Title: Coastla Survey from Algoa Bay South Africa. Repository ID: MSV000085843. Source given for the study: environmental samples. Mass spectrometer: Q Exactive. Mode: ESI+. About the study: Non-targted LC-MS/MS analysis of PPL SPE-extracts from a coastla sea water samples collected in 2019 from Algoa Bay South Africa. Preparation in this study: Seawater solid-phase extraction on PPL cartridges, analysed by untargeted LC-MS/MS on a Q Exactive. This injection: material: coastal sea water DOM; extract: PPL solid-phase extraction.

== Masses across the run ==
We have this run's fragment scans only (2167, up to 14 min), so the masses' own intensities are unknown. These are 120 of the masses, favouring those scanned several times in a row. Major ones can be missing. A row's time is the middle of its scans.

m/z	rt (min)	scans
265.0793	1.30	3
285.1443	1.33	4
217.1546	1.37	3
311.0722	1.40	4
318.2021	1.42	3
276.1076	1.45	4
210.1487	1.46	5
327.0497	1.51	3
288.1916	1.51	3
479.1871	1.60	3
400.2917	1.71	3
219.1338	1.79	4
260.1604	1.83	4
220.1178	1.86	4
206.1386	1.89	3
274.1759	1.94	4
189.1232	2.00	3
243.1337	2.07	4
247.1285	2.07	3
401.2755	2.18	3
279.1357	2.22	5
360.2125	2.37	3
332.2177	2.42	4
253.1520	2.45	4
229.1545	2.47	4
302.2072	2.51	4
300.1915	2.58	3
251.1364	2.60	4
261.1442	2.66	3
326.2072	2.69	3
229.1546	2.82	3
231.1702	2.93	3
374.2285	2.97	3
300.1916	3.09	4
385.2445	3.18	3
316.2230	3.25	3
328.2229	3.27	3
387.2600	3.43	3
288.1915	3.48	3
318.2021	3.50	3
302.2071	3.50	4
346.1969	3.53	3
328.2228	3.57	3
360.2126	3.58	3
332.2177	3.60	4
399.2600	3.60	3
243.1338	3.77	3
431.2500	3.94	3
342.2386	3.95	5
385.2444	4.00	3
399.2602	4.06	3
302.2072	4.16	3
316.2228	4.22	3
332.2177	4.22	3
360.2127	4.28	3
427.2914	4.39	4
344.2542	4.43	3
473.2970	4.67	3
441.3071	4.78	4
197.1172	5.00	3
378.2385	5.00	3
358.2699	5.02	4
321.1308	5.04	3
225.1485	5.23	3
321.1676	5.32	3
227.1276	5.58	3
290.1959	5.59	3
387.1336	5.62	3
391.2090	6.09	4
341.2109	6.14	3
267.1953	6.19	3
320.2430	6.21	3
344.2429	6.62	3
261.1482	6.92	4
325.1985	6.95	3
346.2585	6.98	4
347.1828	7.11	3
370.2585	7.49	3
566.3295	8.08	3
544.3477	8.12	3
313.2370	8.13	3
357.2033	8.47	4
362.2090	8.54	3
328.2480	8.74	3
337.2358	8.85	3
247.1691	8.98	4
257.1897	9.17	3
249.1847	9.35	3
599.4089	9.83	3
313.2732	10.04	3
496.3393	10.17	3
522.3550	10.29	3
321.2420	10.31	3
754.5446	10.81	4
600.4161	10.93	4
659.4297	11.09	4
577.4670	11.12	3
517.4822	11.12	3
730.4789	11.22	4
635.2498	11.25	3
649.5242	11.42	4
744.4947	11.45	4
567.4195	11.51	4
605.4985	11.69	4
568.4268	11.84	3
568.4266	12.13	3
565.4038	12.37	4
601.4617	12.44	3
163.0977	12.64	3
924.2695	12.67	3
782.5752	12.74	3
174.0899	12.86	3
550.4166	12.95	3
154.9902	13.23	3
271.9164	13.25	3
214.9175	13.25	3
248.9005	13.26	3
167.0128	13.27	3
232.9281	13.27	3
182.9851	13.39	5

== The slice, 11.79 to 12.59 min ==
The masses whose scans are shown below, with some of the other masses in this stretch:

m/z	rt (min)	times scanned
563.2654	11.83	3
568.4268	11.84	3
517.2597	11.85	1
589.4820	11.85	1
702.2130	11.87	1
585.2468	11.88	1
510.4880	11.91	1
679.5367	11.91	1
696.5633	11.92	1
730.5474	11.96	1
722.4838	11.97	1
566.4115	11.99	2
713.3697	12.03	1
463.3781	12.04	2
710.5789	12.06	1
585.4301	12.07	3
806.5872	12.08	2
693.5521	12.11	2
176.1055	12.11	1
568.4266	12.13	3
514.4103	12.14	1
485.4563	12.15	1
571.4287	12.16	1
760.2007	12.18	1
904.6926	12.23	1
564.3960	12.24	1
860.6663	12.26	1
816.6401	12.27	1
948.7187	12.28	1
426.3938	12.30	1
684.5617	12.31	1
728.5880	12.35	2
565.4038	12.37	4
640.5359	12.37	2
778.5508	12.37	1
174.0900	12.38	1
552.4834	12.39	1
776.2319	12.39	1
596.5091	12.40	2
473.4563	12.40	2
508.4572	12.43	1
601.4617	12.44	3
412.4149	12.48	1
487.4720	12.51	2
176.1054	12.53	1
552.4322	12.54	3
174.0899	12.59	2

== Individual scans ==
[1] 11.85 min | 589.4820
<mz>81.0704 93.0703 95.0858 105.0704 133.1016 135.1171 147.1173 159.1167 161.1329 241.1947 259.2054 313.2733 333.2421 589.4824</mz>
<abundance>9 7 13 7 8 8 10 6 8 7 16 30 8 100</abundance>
C37H65O5+; most likely C37H64O5 as [M+H]+. No structure assigned. Estimated probability 0.90. Class: Glycerolipids.
Peaks:
81.0704 C6H9+
93.0703 C7H9+
95.0858 C7H11+
105.0704 C8H9+
133.1016 C10H13+
135.1171 C10H15+
147.1173 C11H15+
159.1167 C12H15+
161.1329 C12H17+
241.1947 C18H25+
259.2054 C18H27O+
313.2733 C19H37O3+
333.2421 C21H33O3+
589.4824 precursor

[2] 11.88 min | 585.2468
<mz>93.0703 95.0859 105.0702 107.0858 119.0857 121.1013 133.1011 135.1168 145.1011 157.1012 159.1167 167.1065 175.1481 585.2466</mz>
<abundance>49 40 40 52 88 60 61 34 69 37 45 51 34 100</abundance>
Best ion formula, uncertain: C34H34N4NaO4+. This ion alone may not settle the call. Estimated probability 0.79.
Peaks:
93.0703 C7H9+
95.0859 C7H11+
105.0702 C8H9+
107.0858 C8H11+
119.0857 C9H11+
133.1011 C10H13+
135.1168 C10H15+
145.1011 C11H13+
157.1012 C12H13+
159.1167 C12H15+
167.1065 C10H15O2+
175.1481 C13H19+
585.2466 precursor

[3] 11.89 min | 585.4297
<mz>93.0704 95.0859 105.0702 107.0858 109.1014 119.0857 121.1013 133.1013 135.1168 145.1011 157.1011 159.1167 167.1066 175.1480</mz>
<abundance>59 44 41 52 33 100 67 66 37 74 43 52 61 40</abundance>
Tentative: Antheraxanthin (C40H56O3, [M+H]+), CC(C=CC=C(C)C=CC1=C(C)CC(O)CC1(C)C)=CC=CC=C(C)C=CC=C(C)C=CC12OC1(C)CC(O)CC2(C)C, or a close isomer.
Peaks:
93.0704 C7H9+
95.0859 C7H11+
105.0702 C8H9+
107.0858 C8H11+
109.1014 C8H13+
119.0857 C9H11+
133.1013 C10H13+
135.1168 C10H15+
145.1011 C11H13+
157.1011 C12H13+
159.1167 C12H15+
175.1480 C13H19+

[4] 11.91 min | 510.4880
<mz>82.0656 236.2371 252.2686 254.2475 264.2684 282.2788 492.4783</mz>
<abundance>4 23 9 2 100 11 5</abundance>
Cer 18:1;O2/14:0, C32H63NO3, [M+H]+; ceramide by its class-specific fragments. Double-bond positions are not determined.
Peaks:
82.0656 C5H8N+
236.2371 C16H30N+
252.2686 C17H34N+
264.2684 C18H34N+
282.2788 C18H36NO+
492.4783 C32H62NO2+ loss of H2O

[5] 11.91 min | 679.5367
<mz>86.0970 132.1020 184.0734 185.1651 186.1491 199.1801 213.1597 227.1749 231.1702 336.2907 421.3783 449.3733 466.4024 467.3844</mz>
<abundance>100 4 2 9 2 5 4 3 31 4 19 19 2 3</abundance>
Best ion formula, uncertain: C38H71N4O6+. Estimated probability 0.80.
Peaks:
86.0970 C5H12N+
132.1020 C6H14NO2+
185.1651 C10H21N2O+
199.1801 C11H23N2O+
231.1702 C11H23N2O3+
421.3783 C26H49N2O2+
449.3733 C27H49N2O3+

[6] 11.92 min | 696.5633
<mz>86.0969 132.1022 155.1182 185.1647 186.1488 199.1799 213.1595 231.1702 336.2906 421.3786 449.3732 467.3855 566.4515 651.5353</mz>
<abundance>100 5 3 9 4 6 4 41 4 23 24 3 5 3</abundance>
C38H74N5O6+; most likely C38H70N4O6 as [M+NH4]+. No structure assigned. Estimated probability 0.91.
Peaks:
86.0969 C5H12N+
132.1022 C6H14NO2+
185.1647 C10H21N2O+
186.1488 C10H20NO2+
199.1799 C11H23N2O+
213.1595 C11H21N2O2+
231.1702 C11H23N2O3+
336.2906 C21H38NO2+
421.3786 C26H49N2O2+

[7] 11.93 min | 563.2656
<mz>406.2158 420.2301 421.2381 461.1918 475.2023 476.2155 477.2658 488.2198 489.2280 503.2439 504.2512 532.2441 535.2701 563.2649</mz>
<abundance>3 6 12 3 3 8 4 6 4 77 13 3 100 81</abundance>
Best ion formula, uncertain: C34H35N4O4+. Estimated probability 0.82.
Peaks:
477.2658 C31H33N4O+ loss of C3H2O3
503.2439 C32H31N4O2+ loss of C2H4O2
504.2512 C32H32N4O2+•
535.2701 C33H35N4O3+ loss of CO
563.2649 precursor
Possible structures for C34H34N4O4 [M+H]+ (probability):
C=CC1=C(C)c2cc3[nH]c(cc4nc(cc5[nH]c(cc1n2)c(C)c5CCC(=O)O)C(CCOC=O)=C4C)c(C)c3C=C (20%)
not listed (80%)

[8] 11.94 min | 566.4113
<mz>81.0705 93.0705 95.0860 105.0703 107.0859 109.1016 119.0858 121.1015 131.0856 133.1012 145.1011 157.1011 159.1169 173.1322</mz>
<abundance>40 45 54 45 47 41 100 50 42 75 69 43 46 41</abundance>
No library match. Formula: undetermined. Small ions: 173.1322 C13H17+, 159.1169 C12H15+, 157.1011 C12H13+, 145.1011 C11H13+, 133.1012 C10H13+, 131.0856 C10H11+, 119.0858 C9H11+, 109.1016 C8H13+, 107.0859 C8H11+, 105.0703 C8H9+, 95.0860 C7H11+, 93.0705 C7H9+.

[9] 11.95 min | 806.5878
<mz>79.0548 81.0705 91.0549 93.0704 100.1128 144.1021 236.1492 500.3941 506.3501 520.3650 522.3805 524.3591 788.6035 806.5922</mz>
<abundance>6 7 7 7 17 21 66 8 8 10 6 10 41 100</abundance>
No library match. Formula: undetermined. Small ions: 144.1021 C7H14NO2+, 93.0704 C7H9+, 81.0705 C6H9+, 79.0548 C6H7+.

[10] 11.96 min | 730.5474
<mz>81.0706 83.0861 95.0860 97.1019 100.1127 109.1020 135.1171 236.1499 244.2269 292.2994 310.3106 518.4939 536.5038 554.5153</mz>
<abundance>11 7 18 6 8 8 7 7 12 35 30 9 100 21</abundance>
C40H76NO10+; most likely C40H75NO10 as [M+H]+. No structure assigned. Estimated probability 0.96.
Peaks:
81.0706 C6H9+
83.0861 C6H11+
95.0860 C7H11+
97.1019 C7H13+
100.1127 C6H14N+
109.1020 C8H13+
135.1171 C10H15+
236.1499 C10H22NO5+
244.2269 C14H30NO2+
292.2994 C20H38N+
310.3106 C20H40NO+
518.4939 C34H64NO2+
536.5038 C34H66NO3+
554.5153 C34H68NO4+
Possible structures for C40H75NO10 [M+H]+ (probability):
CCCCCCC=CCCCCCCCCCC(O)C(COC1OC(C(=O)O)C(O)C(O)C1O)NC(=O)C(O)CCCCCCCCCCCC (45%)
not listed (55%)

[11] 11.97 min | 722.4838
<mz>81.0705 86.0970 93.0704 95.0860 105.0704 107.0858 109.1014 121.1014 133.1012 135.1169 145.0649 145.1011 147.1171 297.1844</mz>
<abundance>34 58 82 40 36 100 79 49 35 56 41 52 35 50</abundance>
Best ion formula, uncertain: C40H68NO10+. Estimated probability 0.78.
Peaks:
81.0705 C6H9+
93.0704 C7H9+
95.0860 C7H11+
105.0704 C8H9+
107.0858 C8H11+
109.1014 C8H13+
133.1012 C10H13+
135.1169 C10H15+
145.0649 C10H9O+
145.1011 C11H13+
147.1171 C11H15+
297.1844 C20H25O2+

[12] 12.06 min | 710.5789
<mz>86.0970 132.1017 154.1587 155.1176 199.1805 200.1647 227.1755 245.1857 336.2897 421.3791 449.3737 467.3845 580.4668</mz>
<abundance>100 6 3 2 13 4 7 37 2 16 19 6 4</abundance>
Best ion formula, uncertain: C39H76N5O6+. Estimated probability 0.62.
Peaks:
86.0970 C5H12N+
132.1017 C6H14NO2+
199.1805 C11H23N2O+
200.1647 C11H22NO2+
227.1755 C12H23N2O2+
245.1857 C12H25N2O3+
421.3791 C26H49N2O2+
449.3737 C27H49N2O3+
467.3845 C27H51N2O4+
Possible structures for C39H72N4O6 [M+NH4]+ (probability):
CCCCCCCCCCCCC1CC(=O)NC(CC(C)C)C(=O)NC(CC(C)C)C(=O)NC(CC(C)C)C(=O)NC(CC(C)C)C(=O)O1 (in silico) (10%)
not listed (90%)

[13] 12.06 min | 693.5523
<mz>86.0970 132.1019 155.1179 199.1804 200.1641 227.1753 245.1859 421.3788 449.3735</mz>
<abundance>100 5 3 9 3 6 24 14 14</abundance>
C39H73N4O6+; most likely C39H72N4O6 as [M+H]+. No structure assigned. Estimated probability 0.94.
Peaks:
86.0970 C5H12N+
132.1019 C6H14NO2+
199.1804 C11H23N2O+
227.1753 C12H23N2O2+
245.1859 C12H25N2O3+
421.3788 C26H49N2O2+
449.3735 C27H49N2O3+

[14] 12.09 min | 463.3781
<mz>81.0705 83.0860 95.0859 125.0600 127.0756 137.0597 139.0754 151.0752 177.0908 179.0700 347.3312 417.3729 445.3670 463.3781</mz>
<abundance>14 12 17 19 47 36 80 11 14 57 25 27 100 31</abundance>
C29H51O4+; most likely C29H50O4 as [M+H]+. No structure assigned. Estimated probability 0.87.
Peaks:
81.0705 C6H9+
83.0860 C6H11+
95.0859 C7H11+
125.0600 C7H9O2+
127.0756 C7H11O2+
137.0597 C8H9O2+
139.0754 C8H11O2+
151.0752 C9H11O2+
177.0908 C11H13O2+
179.0700 C10H11O3+
347.3312 C24H43O+
417.3729 C28H49O2+ loss of CH2O2
445.3670 C29H49O3+ loss of H2O
463.3781 precursor
Possible structures for C29H50O4 [M+H]+ (probability):
Alpha-Tocospiro A, CC(=O)C1(O)C(C)=C(C)C(=O)C12CCC(C)(CCCC(C)CCCC(C)CCCC(C)C)O2 (15%)
CC(=O)C12OC(C)(CCCC(C)CCCC(C)CCCC(C)C)CCC1(O)C(=O)C(C)=C2C (9%)
CC1=C(CCC(C)(O)CCCC(C)CCCC(C)CCCC(C)C)C(=O)C2(C)OC2(C)C1=O (5%)
CC1=C(C)C(=O)C2(C)OC(C)(CCCC(C)CCCC(C)CCCC(C)C)CCC2(O)C1=O (4%)
CC1=C(C)C(=O)C2(CCC(C)(O)CCCC(C)CCCC(C)CCCC(C)C)OC2(C)C1=O (4%)
not listed (63%)

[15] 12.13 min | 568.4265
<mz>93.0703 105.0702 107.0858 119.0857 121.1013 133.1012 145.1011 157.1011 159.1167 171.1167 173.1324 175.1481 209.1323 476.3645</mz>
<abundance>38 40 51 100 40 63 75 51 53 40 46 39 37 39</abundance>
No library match. Ranked ion formulas (unconfirmed): C38H54N3O+, score 0.09. Small ions: 173.1324 C13H17+, 171.1167 C13H15+, 159.1167 C12H15+, 157.1011 C12H13+, 145.1011 C11H13+, 133.1012 C10H13+, 119.0857 C9H11+, 107.0858 C8H11+, 105.0702 C8H9+, 93.0703 C7H9+.

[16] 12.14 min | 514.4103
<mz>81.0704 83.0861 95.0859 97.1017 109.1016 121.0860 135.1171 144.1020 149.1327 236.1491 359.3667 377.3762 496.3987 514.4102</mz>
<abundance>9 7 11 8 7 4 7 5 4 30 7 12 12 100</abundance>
Level 3: LDGTS 19:1 | C29H55NO6 | [M+H]+.
Peaks:
81.0704 C6H9+
83.0861 C6H11+
95.0859 C7H11+
97.1017 C7H13+
109.1016 C8H13+
135.1171 C10H15+
144.1020 C7H14NO2+
149.1327 C11H17+
236.1491 C10H22NO5+
359.3667 C26H47+
496.3987 C29H54NO5+ loss of H2O
514.4102 precursor

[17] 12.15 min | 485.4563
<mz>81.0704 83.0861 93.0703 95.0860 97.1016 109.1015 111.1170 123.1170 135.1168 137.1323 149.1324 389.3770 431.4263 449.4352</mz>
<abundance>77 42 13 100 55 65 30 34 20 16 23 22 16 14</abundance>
C30H61O4+; most likely C30H60O4 as [M+H]+. No structure assigned. Estimated probability 0.92.
Peaks:
81.0704 C6H9+
83.0861 C6H11+
93.0703 C7H9+
95.0860 C7H11+
97.1016 C7H13+
109.1015 C8H13+
111.1170 C8H15+
123.1170 C9H15+
135.1168 C10H15+
137.1323 C10H17+
149.1324 C11H17+
431.4263 C30H55O+ loss of 3 H2O
449.4352 C30H57O2+ loss of 2 H2O
Possible structures for C30H60O4 [M+H]+ (probability):
2-[1,2,2-tris(2-hydroxyethyl)cyclodocosyl]ethanol, OCCC1(CCO)CCCCCCCCCCCCCCCCCCCCC1(CCO)CCO (20%)
CC(O)CC(O)CCCCCCCCCCCCCCCCCCCCCCCCCC(=O)O (in silico) (4%)
not listed (76%)

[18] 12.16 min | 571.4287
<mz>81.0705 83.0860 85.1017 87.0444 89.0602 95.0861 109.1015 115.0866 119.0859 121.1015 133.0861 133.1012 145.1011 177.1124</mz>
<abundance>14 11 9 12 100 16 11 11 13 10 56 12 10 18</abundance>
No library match. Formula: undetermined. Small ions: 145.1011 C11H13+, 133.1012 C10H13+, 133.0861 C6H13O3+, 119.0859 C9H11+, 115.0866 C5H11N2O+, 109.1015 C8H13+, 95.0861 C7H11+, 89.0602 C4H9O2+, 87.0444 C4H7O2+, 85.1017 C6H13+, 83.0860 C6H11+.

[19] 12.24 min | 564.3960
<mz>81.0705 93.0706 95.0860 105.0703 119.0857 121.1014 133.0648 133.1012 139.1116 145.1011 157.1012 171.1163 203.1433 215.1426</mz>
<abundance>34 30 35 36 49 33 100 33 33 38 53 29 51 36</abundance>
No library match. Formula: undetermined. Small ions: 157.1012 C12H13+, 145.1011 C11H13+, 139.1116 C9H15O+, 133.1012 C10H13+, 119.0857 C9H11+, 105.0703 C8H9+, 95.0860 C7H11+.

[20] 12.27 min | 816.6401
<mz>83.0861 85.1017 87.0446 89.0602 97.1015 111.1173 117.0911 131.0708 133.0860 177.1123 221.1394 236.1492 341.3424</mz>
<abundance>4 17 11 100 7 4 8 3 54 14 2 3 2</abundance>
C42H90NO13+; most likely C42H86O13 as [M+NH4]+. No structure assigned. Estimated probability 0.97.
Peaks:
83.0861 C6H11+
85.1017 C6H13+
87.0446 C4H7O2+
89.0602 C4H9O2+
97.1015 C7H13+
111.1173 C8H15+
117.0911 C6H13O2+
133.0860 C6H13O3+
177.1123 C8H17O4+

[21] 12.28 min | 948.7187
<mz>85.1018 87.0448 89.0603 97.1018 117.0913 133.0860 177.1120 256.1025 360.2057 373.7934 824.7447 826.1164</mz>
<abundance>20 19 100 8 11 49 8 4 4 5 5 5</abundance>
C48H102NO16+; most likely C48H98O16 as [M+NH4]+. No structure assigned. Estimated probability 0.88.
Peaks:
85.1018 C6H13+
87.0448 C4H7O2+
89.0603 C4H9O2+
97.1018 C7H13+
117.0913 C6H13O2+
133.0860 C6H13O3+
177.1120 C8H17O4+
Possible structures for C48H98O16 [M+NH4]+ (probability):
CCCCCCCCCCCCCCCCCCOCCOCCOCCOCCOCCOCCOCCOCCOCCOCCOCCOCCOCCOCCOCCO (48%)
not listed (52%)

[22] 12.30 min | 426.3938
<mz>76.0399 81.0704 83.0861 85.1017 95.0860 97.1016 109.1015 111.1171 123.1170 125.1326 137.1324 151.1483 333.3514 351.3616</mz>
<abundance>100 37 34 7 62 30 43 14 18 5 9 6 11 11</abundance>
C26H52NO3+; most likely C26H51NO3 as [M+H]+. No structure assigned. Estimated probability 0.98.
Peaks:
76.0399 C2H6NO2+
81.0704 C6H9+
83.0861 C6H11+
85.1017 C6H13+
95.0860 C7H11+
97.1016 C7H13+
109.1015 C8H13+
111.1171 C8H15+
123.1170 C9H15+
125.1326 C9H17+
137.1324 C10H17+
151.1483 C11H19+
333.3514 C24H45+ loss of C2H7NO3
351.3616 C24H47O+ loss of C2H5NO2

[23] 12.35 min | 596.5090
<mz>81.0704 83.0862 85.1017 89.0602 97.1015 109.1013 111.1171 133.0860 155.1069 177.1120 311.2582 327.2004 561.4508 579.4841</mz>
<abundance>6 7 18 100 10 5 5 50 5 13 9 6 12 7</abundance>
C32H70NO8+; most likely C32H66O8 as [M+NH4]+. No structure assigned. Estimated probability 0.90.
Peaks:
81.0704 C6H9+
83.0862 C6H11+
85.1017 C6H13+
97.1015 C7H13+
109.1013 C8H13+
111.1171 C8H15+
155.1069 C9H15O2+
311.2582 C19H35O3+
579.4841 C32H67O8+ loss of NH3
Possible structures for C32H66O8 [M+NH4]+ (probability):
CCCCCCCCCCCCCCCCCCOCCOCCOCCOCCOCCOCCOCCO (47%)
not listed (53%)

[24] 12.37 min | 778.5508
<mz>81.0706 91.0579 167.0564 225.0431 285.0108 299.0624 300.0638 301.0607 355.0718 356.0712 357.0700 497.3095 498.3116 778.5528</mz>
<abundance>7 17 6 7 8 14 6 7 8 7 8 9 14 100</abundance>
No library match. Formula: undetermined. Small ions: 167.0564 C6H7N4O2+.

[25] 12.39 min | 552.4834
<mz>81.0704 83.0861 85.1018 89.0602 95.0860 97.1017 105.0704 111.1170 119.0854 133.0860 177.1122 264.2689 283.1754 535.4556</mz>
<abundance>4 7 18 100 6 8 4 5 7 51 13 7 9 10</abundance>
[M+NH4]+ of C30H62O7; a weak lead is CCCCCCCCCCCCCCCCCCOCCOCCOCCOCCOCCOCCO or something close to it. Estimated probability 0.54.
Peaks:
81.0704 C6H9+
83.0861 C6H11+
85.1018 C6H13+
95.0860 C7H11+
97.1017 C7H13+
105.0704 C8H9+
111.1170 C8H15+
119.0854 C9H11+
264.2689 C18H34N+
283.1754 C12H27O7+

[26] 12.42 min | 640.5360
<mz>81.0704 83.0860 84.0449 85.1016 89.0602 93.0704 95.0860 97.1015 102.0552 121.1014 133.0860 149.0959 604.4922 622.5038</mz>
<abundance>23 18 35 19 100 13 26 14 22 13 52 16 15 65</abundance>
Best ion formula, uncertain: C34H74NO9+. Estimated probability 0.58.
Peaks:
81.0704 C6H9+
83.0860 C6H11+
85.1016 C6H13+
93.0704 C7H9+
95.0860 C7H11+
97.1015 C7H13+
149.0959 C10H13O+

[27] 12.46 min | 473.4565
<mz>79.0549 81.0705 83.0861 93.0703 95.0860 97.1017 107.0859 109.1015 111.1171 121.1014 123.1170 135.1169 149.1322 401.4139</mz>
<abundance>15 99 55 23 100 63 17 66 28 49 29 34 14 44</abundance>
C29H61O4+; most likely C29H60O4 as [M+H]+. No structure assigned. Estimated probability 0.99.
Peaks:
79.0549 C6H7+
81.0705 C6H9+
83.0861 C6H11+
93.0703 C7H9+
95.0860 C7H11+
97.1017 C7H13+
107.0859 C8H11+
109.1015 C8H13+
111.1171 C8H15+
123.1170 C9H15+
135.1169 C10H15+
149.1322 C11H17+
401.4139 C29H53+

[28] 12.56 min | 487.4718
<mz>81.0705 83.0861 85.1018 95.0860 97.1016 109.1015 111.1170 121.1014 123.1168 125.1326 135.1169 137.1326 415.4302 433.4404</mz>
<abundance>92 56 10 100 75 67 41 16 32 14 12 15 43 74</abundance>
[M+H]+ of C30H62O4; a weak lead is triacontane-1,3,27,29-tetrol, CC(O)CC(O)CCCCCCCCCCCCCCCCCCCCCCCC(O)CCO or something close to it. Estimated probability 0.51.
Peaks:
81.0705 C6H9+
83.0861 C6H11+
85.1018 C6H13+
95.0860 C7H11+
97.1016 C7H13+
109.1015 C8H13+
111.1170 C8H15+
123.1168 C9H15+
125.1326 C9H17+
135.1169 C10H15+
137.1326 C10H17+
415.4302 C30H55+
433.4404 C30H57O+ loss of 3 H2O
Possible structures for C30H62O4 [M+H]+ (probability):
triacontane-1,3,27,29-tetrol, CC(O)CC(O)CCCCCCCCCCCCCCCCCCCCCCCC(O)CCO (18%)
not listed (82%)

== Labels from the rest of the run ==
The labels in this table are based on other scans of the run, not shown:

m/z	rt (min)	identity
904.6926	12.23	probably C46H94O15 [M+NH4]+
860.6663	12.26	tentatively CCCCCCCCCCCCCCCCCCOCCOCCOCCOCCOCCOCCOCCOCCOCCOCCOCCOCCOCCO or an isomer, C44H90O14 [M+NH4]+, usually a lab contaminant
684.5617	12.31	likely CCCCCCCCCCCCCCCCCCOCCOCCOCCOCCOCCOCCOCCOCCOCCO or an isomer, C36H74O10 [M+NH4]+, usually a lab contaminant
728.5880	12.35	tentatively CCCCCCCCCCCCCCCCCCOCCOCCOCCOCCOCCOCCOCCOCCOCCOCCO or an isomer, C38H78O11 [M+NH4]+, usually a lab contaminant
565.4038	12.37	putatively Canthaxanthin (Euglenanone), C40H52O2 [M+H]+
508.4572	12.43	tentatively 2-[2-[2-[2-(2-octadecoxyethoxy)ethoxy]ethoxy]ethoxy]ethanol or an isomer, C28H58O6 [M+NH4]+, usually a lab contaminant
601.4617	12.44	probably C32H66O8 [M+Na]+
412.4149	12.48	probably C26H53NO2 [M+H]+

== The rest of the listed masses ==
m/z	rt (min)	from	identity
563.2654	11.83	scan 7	tentatively C34H35N4O4+
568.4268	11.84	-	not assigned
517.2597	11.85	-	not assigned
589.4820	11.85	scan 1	probably C37H64O5 [M+H]+
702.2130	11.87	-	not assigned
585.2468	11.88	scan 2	tentatively C34H34N4NaO4+
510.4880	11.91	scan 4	Cer 18:1;O2/14:0, C32H63NO3 [M+H]+
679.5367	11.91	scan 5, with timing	probably [M+H]+ of the molecule that gives 696.5633 (C38H70N4O6)
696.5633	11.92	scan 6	probably C38H70N4O6 [M+NH4]+
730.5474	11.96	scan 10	probably C40H75NO10 [M+H]+
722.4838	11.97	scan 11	tentatively C40H68NO10+
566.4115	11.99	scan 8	not assigned
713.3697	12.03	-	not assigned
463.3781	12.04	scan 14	probably C29H50O4 [M+H]+
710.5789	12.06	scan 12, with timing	probably [M+NH4]+ of the molecule that gives 693.5521 (C39H72N4O6)
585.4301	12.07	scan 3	tentatively Antheraxanthin or an isomer, C40H56O3 [M+H]+
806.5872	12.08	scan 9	not assigned
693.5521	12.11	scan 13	probably C39H72N4O6 [M+H]+
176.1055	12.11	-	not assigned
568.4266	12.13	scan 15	not assigned
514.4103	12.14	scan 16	LDGTS 19:1, C29H55NO6 [M+H]+
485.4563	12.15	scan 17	probably C30H60O4 [M+H]+
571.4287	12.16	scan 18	not assigned
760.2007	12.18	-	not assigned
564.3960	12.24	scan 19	not assigned
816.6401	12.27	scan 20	probably C42H86O13 [M+NH4]+
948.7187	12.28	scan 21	probably C48H98O16 [M+NH4]+
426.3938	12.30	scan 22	probably C26H51NO3 [M+H]+
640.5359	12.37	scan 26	tentatively C34H74NO9+, in a PEG-type series, so probably a contaminant
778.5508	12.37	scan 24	not assigned
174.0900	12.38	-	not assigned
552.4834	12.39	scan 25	tentatively CCCCCCCCCCCCCCCCCCOCCOCCOCCOCCOCCOCCO or an isomer, C30H62O7 [M+NH4]+, usually a lab contaminant
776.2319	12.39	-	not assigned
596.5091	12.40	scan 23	probably C32H66O8 [M+NH4]+, in a PEG-type series, so probably a contaminant
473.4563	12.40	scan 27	probably C29H60O4 [M+H]+
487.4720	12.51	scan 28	tentatively triacontane-1,3,27,29-tetrol or an isomer, C30H62O4 [M+H]+
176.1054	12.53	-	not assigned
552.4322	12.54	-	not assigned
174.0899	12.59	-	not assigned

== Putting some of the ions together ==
- At 11.92 min, 2 masses probably come from one molecule, C38H70N4O6: 696.5633 [M+NH4]+ and 679.5367 [M+H]+.
- At 12.11 min, 2 masses probably come from one molecule, C39H72N4O6: 693.5521 [M+H]+ and 710.5789 [M+NH4]+.